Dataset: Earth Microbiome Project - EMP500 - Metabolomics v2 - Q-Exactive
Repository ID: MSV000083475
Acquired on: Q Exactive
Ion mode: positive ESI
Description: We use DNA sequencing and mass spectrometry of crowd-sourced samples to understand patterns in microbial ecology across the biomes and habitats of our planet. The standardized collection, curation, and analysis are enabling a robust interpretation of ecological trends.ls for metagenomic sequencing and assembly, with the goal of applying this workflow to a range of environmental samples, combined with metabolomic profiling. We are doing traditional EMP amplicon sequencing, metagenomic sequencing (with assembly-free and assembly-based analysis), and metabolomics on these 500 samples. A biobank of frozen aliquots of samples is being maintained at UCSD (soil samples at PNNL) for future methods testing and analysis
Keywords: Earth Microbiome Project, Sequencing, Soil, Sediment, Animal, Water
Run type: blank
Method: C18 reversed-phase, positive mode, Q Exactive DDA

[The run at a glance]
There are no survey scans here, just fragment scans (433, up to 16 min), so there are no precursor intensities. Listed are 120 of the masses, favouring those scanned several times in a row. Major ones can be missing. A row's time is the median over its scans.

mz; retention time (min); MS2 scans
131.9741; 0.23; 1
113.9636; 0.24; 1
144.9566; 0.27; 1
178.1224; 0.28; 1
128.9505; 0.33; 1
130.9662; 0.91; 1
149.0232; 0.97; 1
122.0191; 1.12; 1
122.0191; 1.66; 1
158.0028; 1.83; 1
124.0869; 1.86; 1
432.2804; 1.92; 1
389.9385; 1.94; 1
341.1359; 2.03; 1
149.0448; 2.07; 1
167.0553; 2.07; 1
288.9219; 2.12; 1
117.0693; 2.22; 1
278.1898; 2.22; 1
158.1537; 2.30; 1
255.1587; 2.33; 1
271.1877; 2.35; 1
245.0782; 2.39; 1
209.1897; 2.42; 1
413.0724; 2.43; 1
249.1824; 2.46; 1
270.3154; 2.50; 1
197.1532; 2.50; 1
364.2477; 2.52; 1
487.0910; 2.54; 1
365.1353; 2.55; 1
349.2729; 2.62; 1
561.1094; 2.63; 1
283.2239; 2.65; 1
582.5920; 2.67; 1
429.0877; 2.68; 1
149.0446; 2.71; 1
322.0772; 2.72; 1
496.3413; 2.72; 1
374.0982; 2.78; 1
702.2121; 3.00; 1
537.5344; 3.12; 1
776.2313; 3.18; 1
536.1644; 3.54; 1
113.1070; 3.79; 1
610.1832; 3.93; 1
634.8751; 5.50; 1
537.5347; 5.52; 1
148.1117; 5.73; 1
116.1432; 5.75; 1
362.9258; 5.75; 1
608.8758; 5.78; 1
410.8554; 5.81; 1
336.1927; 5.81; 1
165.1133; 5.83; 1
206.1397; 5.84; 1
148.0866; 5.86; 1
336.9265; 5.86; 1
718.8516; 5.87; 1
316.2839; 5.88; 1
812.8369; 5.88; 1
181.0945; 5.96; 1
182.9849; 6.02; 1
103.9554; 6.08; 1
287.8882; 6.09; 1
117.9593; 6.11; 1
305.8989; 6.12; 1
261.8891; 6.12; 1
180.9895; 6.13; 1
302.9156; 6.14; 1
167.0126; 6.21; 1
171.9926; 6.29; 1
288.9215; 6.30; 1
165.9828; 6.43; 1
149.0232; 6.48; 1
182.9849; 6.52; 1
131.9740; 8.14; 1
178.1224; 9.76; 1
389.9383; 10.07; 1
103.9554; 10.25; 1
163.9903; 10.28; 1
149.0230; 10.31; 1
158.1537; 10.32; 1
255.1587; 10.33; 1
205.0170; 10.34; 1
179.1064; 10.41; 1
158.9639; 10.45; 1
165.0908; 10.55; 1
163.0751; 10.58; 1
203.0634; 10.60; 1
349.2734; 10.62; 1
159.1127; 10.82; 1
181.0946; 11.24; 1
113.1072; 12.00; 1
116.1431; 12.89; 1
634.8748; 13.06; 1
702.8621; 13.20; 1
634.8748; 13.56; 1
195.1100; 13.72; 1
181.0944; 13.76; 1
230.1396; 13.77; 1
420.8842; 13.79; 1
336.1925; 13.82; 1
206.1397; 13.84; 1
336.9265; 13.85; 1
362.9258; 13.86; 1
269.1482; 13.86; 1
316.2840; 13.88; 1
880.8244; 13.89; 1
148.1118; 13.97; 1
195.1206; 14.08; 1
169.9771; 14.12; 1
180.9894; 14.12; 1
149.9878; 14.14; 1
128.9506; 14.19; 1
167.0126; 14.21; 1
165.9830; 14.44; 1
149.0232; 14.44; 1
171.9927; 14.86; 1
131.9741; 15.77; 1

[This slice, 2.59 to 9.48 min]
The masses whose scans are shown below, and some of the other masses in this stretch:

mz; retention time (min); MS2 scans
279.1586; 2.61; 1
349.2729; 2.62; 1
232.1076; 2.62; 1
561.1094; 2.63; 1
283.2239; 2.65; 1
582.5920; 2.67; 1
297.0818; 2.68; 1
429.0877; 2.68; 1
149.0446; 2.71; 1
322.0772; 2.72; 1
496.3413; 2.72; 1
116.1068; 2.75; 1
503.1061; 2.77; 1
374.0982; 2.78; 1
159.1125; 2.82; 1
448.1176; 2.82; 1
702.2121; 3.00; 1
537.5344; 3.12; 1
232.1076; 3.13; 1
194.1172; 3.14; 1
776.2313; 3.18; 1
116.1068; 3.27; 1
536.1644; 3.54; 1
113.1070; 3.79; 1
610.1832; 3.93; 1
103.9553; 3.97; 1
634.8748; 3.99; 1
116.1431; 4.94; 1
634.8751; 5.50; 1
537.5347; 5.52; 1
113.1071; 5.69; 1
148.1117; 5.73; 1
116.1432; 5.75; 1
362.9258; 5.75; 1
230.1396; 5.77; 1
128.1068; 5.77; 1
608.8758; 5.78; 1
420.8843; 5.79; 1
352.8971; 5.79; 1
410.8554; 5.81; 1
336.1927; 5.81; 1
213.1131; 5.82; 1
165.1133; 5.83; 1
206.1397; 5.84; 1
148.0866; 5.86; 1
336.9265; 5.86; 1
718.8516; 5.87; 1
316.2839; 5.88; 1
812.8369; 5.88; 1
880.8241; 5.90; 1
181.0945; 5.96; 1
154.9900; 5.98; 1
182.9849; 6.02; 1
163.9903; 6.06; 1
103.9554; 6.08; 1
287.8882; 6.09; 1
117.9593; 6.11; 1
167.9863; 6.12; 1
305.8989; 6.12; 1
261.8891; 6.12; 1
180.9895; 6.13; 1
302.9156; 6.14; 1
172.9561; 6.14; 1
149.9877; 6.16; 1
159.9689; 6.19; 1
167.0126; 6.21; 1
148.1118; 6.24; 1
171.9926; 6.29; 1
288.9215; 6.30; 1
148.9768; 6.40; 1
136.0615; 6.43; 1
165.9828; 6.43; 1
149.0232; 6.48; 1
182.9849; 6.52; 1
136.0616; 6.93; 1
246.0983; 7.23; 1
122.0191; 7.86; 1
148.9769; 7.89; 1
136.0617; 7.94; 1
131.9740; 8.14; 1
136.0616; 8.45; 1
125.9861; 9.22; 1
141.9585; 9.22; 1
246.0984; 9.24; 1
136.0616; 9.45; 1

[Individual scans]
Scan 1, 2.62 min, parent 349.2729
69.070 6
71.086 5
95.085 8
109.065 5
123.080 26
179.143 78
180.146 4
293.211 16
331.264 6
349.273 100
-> The ion is C22H37O3+. (p = 0.99).
Fragment ions:
  349.273 C22H37O3+ (precursor)
  293.211 C18H29O3+ (loss of C4H8)
  179.143 C12H19O+
  123.080 C8H11O+
  109.065 C7H9O+
  95.085 C7H11+
  71.086 C5H11+
  69.070 C5H9+

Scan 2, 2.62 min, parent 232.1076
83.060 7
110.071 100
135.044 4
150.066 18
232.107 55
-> The ion is C12H14N3O2+. (p = 0.99).
Fragment ions:
  232.107 C12H14N3O2+ (precursor)
  150.066 C7H8N3O+ (loss of C5H6O)
  135.044 C8H7O2+ (loss of C4H7N3)
  110.071 C5H8N3+
  83.060 C4H7N2+

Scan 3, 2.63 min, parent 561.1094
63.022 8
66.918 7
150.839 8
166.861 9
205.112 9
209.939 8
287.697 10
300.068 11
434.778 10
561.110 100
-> Reads as inorganic or metal-containing ion. (p = 0.65)

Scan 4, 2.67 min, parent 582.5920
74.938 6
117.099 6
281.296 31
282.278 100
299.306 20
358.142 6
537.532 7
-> [M+NH4]+ of C36H72N2O2; a weak lead is N-[2-(hexadecanoylamino)ethyl]octadecanamide, CCCCCCCCCCCCCCCCCC(=O)NCCNC(=O)CCCCCCCCCCCCCCC or something close to it. (p = 0.64).
Fragment ions:
  299.306 C18H39N2O+
  282.278 C18H36NO+
  281.296 C18H37N2+

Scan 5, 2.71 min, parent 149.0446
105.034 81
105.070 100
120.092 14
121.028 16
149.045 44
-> Ion formula probably C5H9O5+. Much of the strong signal is not assigned to this ion.

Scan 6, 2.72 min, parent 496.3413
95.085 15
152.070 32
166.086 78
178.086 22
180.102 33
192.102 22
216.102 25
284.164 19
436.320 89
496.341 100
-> The ion is C31H46NO4+. (p = 0.99).
Fragment ions:
  496.341 C31H46NO4+ (precursor)
  436.320 C29H42NO2+ (loss of C2H4O2)
  284.164 C18H22NO2+
  216.102 C13H14NO2+
  192.102 C11H14NO2+
  180.102 C10H14NO2+
  178.086 C10H12NO2+
  166.086 C9H12NO2+
  152.070 C8H10NO2+
  95.085 C7H11+

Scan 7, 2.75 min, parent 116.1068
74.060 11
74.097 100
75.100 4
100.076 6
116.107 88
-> The ion is C6H14NO+. (p = 1.00). Likely class: Carboxylic acids and derivatives.
Fragment ions:
  116.107 C6H14NO+ (precursor)
  100.076 C5H10NO+ (loss of CH4)
  74.097 C4H12N+ (loss of C2H2O)
  74.060 C3H8NO+ (loss of C3H6)

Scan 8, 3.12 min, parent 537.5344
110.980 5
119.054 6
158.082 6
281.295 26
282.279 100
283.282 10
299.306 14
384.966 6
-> [M+H]+ of C34H68N2O2; a weak lead is N-[2-(hexadecanoylamino)ethyl]hexadecanamide, CCCCCCCCCCCCCCCC(=O)NCCNC(=O)CCCCCCCCCCCCCCC or something close to it. (p = 0.67). Likely class: Fatty Acyls.
Fragment ions:
  299.306 C18H39N2O+
  282.279 C18H36NO+
  281.295 C18H37N2+

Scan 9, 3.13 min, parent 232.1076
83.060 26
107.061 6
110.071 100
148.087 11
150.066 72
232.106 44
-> The ion is C12H14N3O2+. (p = 0.99).
Fragment ions:
  232.106 C12H14N3O2+ (precursor)
  150.066 C7H8N3O+ (loss of C5H6O)
  148.087 C8H10N3+ (loss of C4H4O2)
  110.071 C5H8N3+
  107.061 C6H7N2+
  83.060 C4H7N2+

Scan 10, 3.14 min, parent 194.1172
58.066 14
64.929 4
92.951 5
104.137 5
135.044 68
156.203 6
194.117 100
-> Likely formula C11H15NO2 ([M+H]+, ion C11H16NO2+). (p = 0.95).
Candidates for C11H15NO2 [M+H]+, with the chance of each:
  1,3-Benzodioxolylbutanamine, CCC(N)Cc1ccc2c(c1)OCO2: 20%
  CNC(C)Cc1cccc(C(=O)O)c1 (in silico): 3%
  other: 77%
Fragment ions:
  194.117 C11H16NO2+ (precursor)
  135.044 C8H7O2+ (loss of C3H9N)
  58.066 C3H8N+

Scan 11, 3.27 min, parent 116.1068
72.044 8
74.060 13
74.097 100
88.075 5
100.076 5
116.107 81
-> The ion is C6H14NO+. (p = 1.00). Likely class: Carboxylic acids and derivatives.
Fragment ions:
  116.107 C6H14NO+ (precursor)
  100.076 C5H10NO+ (loss of CH4)
  88.075 C4H10NO+ (loss of C2H4)
  74.097 C4H12N+ (loss of C2H2O)
  74.060 C3H8NO+ (loss of C3H6)
  72.044 C3H6NO+ (loss of C3H8)

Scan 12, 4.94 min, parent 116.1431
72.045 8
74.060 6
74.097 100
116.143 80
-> Likely formula C7H17N ([M+H]+, ion C7H18N+). (p = 0.95). Likely class: Organonitrogen compounds.
Candidates for C7H17N [M+H]+, with the chance of each:
  CCCN(CC)CC: 26%
  Heptylamine, CCCCCCCN: 5%
  N-methyl-N-propan-2-ylpropan-2-amine, CC(C)N(C)C(C)C: 4%
  other: 65%
Fragment ions:
  116.143 C7H18N+ (precursor)
  74.097 C4H12N+ (loss of C3H6)

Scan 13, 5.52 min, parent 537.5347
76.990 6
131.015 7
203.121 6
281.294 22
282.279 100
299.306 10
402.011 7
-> [M+H]+ of C34H68N2O2; a weak lead is N-[2-(hexadecanoylamino)ethyl]hexadecanamide, CCCCCCCCCCCCCCCC(=O)NCCNC(=O)CCCCCCCCCCCCCCC or something close to it. (p = 0.51). Likely class: Fatty Acyls.
Candidates for C34H68N2O2 [M+H]+, with the chance of each:
  N-[2-(hexadecanoylamino)ethyl]hexadecanamide, CCCCCCCCCCCCCCCC(=O)NCCNC(=O)CCCCCCCCCCCCCCC: 42%
  2-hexyl-N-[2-(2-hexyldecanoylamino)ethyl]decanamide, CCCCCCCCC(CCCCCC)C(=O)NCCNC(=O)C(CCCCCC)CCCCCCCC: 4%
  other: 54%
Fragment ions:
  299.306 C18H39N2O+
  282.279 C18H36NO+
  281.294 C18H37N2+

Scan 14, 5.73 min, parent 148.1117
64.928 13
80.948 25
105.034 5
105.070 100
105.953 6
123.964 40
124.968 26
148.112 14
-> Ion formula probably C10H14N+. The call may need more than this one scan.

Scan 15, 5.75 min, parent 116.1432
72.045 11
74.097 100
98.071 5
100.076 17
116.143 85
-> Likely formula C7H17N ([M+H]+, ion C7H18N+). (p = 0.96). Likely class: Organonitrogen compounds.
Fragment ions:
  116.143 C7H18N+ (precursor)
  74.097 C4H12N+ (loss of C3H6)

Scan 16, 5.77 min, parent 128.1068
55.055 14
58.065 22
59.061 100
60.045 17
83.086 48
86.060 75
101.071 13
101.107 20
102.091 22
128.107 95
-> The ion is C7H14NO+. (p = 1.00).
Fragment ions:
  128.107 C7H14NO+ (precursor)
  102.091 C5H12NO+ (loss of C2H2)
  86.060 C4H8NO+ (loss of C3H6)
  83.086 C6H11+ (loss of CH3NO)
  60.045 C2H6NO+ (loss of C5H8)
  58.065 C3H8N+ (loss of C4H6O)
  55.055 C4H7+ (loss of C3H7NO)

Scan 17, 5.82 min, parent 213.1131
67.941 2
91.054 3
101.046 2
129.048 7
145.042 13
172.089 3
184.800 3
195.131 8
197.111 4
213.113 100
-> Ion formula probably C12H13N4+. This ion alone may not settle the call.

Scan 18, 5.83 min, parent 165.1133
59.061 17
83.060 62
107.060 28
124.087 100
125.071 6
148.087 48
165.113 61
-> The ion is C8H13N4+. (p = 1.00).
Fragment ions:
  165.113 C8H13N4+ (precursor)
  148.087 C8H10N3+ (loss of NH3)
  124.087 C6H10N3+ (loss of C2H3N)
  107.060 C6H7N2+ (loss of C2H6N2)
  83.060 C4H7N2+ (loss of C4H6N2)
  59.061 C2H7N2+

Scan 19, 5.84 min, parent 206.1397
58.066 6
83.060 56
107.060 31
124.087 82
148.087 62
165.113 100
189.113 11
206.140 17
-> The ion is C10H16N5+. (p = 1.00).
Fragment ions:
  206.140 C10H16N5+ (precursor)
  189.113 C10H13N4+ (loss of NH3)
  165.113 C8H13N4+ (loss of C2H3N)
  148.087 C8H10N3+ (loss of C2H6N2)
  124.087 C6H10N3+ (loss of C4H6N2)
  107.060 C6H7N2+ (loss of C4H9N3)
  83.060 C4H7N2+
  58.066 C3H8N+

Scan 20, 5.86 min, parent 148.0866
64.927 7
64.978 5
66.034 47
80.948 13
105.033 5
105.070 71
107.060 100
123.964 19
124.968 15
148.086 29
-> The ion is C8H10N3+. (p = 1.00).
Fragment ions:
  148.086 C8H10N3+ (precursor)
  107.060 C6H7N2+ (loss of C2H3N)
  66.034 C4H4N+ (loss of C4H6N2)

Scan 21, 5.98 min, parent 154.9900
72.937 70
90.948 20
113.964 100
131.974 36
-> Reads as inorganic or metal-containing ion. (p = 0.80)

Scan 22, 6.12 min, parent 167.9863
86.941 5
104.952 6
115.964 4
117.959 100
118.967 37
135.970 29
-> Reads as inorganic or metal-containing ion. (p = 0.80)

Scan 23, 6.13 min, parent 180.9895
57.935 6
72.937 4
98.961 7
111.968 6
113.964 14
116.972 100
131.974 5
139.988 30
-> Reads as inorganic or metal-containing ion. (p = 0.80)

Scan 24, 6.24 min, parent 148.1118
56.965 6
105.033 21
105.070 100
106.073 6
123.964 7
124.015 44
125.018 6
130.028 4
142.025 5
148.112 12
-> Ion formula probably C10H14N+. The call may need more than this one scan. (p = 0.83).
Fragment ions:
  148.112 C10H14N+ (precursor)
  105.070 C8H9+ (loss of C2H5N)

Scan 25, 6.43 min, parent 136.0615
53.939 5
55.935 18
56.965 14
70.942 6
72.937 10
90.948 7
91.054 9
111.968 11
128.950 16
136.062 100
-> Reads as inorganic or metal-containing ion. (p = 0.80)

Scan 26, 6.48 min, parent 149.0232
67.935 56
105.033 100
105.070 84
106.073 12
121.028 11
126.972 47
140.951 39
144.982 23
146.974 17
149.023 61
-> Reads as inorganic or metal-containing ion. (p = 0.80)

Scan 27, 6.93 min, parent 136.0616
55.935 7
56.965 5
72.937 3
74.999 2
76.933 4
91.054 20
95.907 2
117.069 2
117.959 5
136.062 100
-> Ion formula probably C5H6N5+.

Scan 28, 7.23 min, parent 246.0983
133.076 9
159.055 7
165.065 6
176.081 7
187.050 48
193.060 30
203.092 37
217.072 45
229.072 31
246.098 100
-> [M+H]+ of C11H11N5O2; best candidate, uncertain: N=C1NC(=O)C(=C2CCNC(=O)c3[nH]ccc32)N1. (p = 0.59).
Candidates for C11H11N5O2 [M+H]+, with the chance of each:
  N=C1NC(=O)C(=C2CCNC(=O)c3[nH]ccc32)N1: 59%
  NC1=NC(=C2CNC(=O)c3[nH]ccc3C2)C(=O)N1: 6%
  other: 35%
Fragment ions:
  246.098 C11H12N5O2+ (precursor)
  229.072 C11H9N4O2+ (loss of NH3)
  217.072 C10H9N4O2+ (loss of CH3N)
  203.092 C10H11N4O+ (loss of HNCO)
  193.060 C7H7N5O2+•
  187.050 C10H7N2O2+ (loss of CH5N3)
  176.081 C9H10N3O+ (loss of C2H2N2O)
  165.065 C8H9N2O2+ (loss of C3H3N3)
  159.055 C9H7N2O+ (loss of C2H5N3O)
  133.076 C8H9N2+

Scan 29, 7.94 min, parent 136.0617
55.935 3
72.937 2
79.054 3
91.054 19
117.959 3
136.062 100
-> Ion formula probably C5H6N5+.

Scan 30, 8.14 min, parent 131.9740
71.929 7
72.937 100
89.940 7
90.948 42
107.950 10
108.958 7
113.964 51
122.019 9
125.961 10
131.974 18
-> Reads as inorganic or metal-containing ion. (p = 0.80)

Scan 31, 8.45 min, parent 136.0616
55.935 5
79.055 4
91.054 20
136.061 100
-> Ion formula probably C5H6N5+.

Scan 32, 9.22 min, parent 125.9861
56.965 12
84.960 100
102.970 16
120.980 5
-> Probably not a sample metabolite as such: calcium adduct ion, CaC3H4NO2+. (p = 0.65)

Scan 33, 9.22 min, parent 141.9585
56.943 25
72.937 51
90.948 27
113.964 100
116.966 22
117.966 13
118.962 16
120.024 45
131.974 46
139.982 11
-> Reads as inorganic or metal-containing ion. (p = 0.80)

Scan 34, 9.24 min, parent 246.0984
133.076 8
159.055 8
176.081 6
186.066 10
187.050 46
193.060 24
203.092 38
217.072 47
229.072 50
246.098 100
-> [M+H]+ of C11H11N5O2; best candidate, uncertain: N=C1NC(=O)C(=C2CCNC(=O)c3[nH]ccc32)N1. (p = 0.59).
Candidates for C11H11N5O2 [M+H]+, with the chance of each:
  N=C1NC(=O)C(=C2CCNC(=O)c3[nH]ccc32)N1: 59%
  NC1=NC(=C2CNC(=O)c3[nH]ccc3C2)C(=O)N1: 6%
  other: 35%
Fragment ions:
  246.098 C11H12N5O2+ (precursor)
  229.072 C11H9N4O2+ (loss of NH3)
  217.072 C10H9N4O2+ (loss of CH3N)
  203.092 C10H11N4O+ (loss of HNCO)
  193.060 C7H7N5O2+•
  187.050 C10H7N2O2+ (loss of CH5N3)
  186.066 C10H8N3O+ (loss of CH4N2O)
  176.081 C9H10N3O+ (loss of C2H2N2O)
  159.055 C9H7N2O+ (loss of C2H5N3O)
  133.076 C8H9N2+

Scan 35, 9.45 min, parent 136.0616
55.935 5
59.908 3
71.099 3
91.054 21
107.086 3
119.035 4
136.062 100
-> The ion is C5H6N5+.

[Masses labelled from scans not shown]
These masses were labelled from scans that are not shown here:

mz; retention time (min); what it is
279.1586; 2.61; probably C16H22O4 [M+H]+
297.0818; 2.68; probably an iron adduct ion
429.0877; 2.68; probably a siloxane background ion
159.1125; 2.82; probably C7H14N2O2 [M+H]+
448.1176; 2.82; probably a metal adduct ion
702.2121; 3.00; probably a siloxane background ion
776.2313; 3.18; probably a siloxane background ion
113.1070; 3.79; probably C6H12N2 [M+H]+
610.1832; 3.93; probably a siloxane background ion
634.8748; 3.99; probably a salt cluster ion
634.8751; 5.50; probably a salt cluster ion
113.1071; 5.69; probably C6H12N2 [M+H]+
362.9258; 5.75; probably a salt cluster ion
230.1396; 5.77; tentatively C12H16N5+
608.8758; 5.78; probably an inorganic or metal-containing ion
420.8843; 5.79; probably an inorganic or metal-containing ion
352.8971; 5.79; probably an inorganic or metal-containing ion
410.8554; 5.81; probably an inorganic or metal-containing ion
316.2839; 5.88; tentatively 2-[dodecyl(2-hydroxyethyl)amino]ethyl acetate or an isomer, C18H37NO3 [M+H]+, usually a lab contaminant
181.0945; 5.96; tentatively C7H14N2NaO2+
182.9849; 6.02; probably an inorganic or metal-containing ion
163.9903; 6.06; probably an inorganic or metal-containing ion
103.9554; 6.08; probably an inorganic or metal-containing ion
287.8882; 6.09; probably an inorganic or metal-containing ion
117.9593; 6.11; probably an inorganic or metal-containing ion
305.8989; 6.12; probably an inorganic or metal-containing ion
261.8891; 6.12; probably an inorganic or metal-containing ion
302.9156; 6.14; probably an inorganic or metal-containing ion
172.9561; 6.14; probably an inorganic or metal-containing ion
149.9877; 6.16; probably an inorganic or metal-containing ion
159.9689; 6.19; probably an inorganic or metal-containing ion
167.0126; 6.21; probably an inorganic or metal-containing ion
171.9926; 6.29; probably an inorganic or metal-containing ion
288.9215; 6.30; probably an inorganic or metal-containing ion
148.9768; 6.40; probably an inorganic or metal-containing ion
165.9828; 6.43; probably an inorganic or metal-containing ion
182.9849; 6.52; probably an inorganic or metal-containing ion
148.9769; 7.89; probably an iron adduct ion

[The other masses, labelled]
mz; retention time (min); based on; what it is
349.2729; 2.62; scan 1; C22H37O3+
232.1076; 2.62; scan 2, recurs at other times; C12H14N3O2+ (perhaps background, or a peak's tail)
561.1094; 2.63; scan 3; probably an inorganic or metal-containing ion
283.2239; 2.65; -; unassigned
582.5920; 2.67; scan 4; tentatively N-[2-(hexadecanoylamino)ethyl]octadecanamide or an isomer, C36H72N2O2 [M+NH4]+, usually a lab contaminant
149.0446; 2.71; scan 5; tentatively C5H9O5+ (the spectrum may be mixed)
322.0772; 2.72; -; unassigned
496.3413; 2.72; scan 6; C31H46NO4+
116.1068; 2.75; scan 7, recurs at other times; C6H14NO+ (perhaps background, or a peak's tail)
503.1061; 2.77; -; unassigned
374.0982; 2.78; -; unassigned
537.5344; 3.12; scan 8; tentatively N-[2-(hexadecanoylamino)ethyl]hexadecanamide or an isomer, C34H68N2O2 [M+H]+, usually a lab contaminant
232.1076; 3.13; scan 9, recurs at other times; C12H14N3O2+ (perhaps background, or a peak's tail)
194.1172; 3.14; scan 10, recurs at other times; probably C11H15NO2 [M+H]+ (perhaps background, or a peak's tail)
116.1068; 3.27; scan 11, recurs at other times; C6H14NO+ (perhaps background, or a peak's tail)
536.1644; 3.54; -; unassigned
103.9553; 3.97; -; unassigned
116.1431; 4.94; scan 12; probably C7H17N [M+H]+
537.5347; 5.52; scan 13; tentatively N-[2-(hexadecanoylamino)ethyl]hexadecanamide or an isomer, C34H68N2O2 [M+H]+, usually a lab contaminant
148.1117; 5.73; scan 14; tentatively C10H14N+
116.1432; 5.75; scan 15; probably C7H17N [M+H]+
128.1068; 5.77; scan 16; C7H14NO+
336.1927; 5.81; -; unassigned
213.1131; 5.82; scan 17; tentatively C12H13N4+
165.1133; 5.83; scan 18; C8H13N4+
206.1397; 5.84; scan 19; C10H16N5+
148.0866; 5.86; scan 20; C8H10N3+
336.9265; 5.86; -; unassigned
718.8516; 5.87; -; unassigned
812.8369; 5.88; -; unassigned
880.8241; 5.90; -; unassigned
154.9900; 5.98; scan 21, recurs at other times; probably an inorganic or metal-containing ion (perhaps background, or a peak's tail)
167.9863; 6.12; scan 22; probably an inorganic or metal-containing ion
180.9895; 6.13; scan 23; probably an inorganic or metal-containing ion
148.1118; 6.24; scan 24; tentatively C10H14N+
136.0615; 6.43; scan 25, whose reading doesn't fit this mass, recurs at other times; unassigned (perhaps background, or a peak's tail)
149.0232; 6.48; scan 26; probably an inorganic or metal-containing ion
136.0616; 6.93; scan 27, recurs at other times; tentatively C5H6N5+ (perhaps background, or a peak's tail)
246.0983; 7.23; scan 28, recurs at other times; tentatively N=C1NC(=O)C(=C2CCNC(=O)c3[nH]ccc32)N1, C11H11N5O2 [M+H]+ (perhaps background, or a peak's tail)
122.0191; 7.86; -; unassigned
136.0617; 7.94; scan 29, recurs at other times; tentatively C5H6N5+ (perhaps background, or a peak's tail)
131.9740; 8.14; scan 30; probably an inorganic or metal-containing ion
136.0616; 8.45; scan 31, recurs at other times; tentatively C5H6N5+ (perhaps background, or a peak's tail)
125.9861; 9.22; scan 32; probably a calcium adduct ion
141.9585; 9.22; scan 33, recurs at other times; probably an inorganic or metal-containing ion (perhaps background, or a peak's tail)
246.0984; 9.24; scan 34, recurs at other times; tentatively N=C1NC(=O)C(=C2CCNC(=O)c3[nH]ccc32)N1, C11H11N5O2 [M+H]+ (perhaps background, or a peak's tail)
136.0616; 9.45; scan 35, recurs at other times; probably C5H6N5+ (perhaps background, or a peak's tail)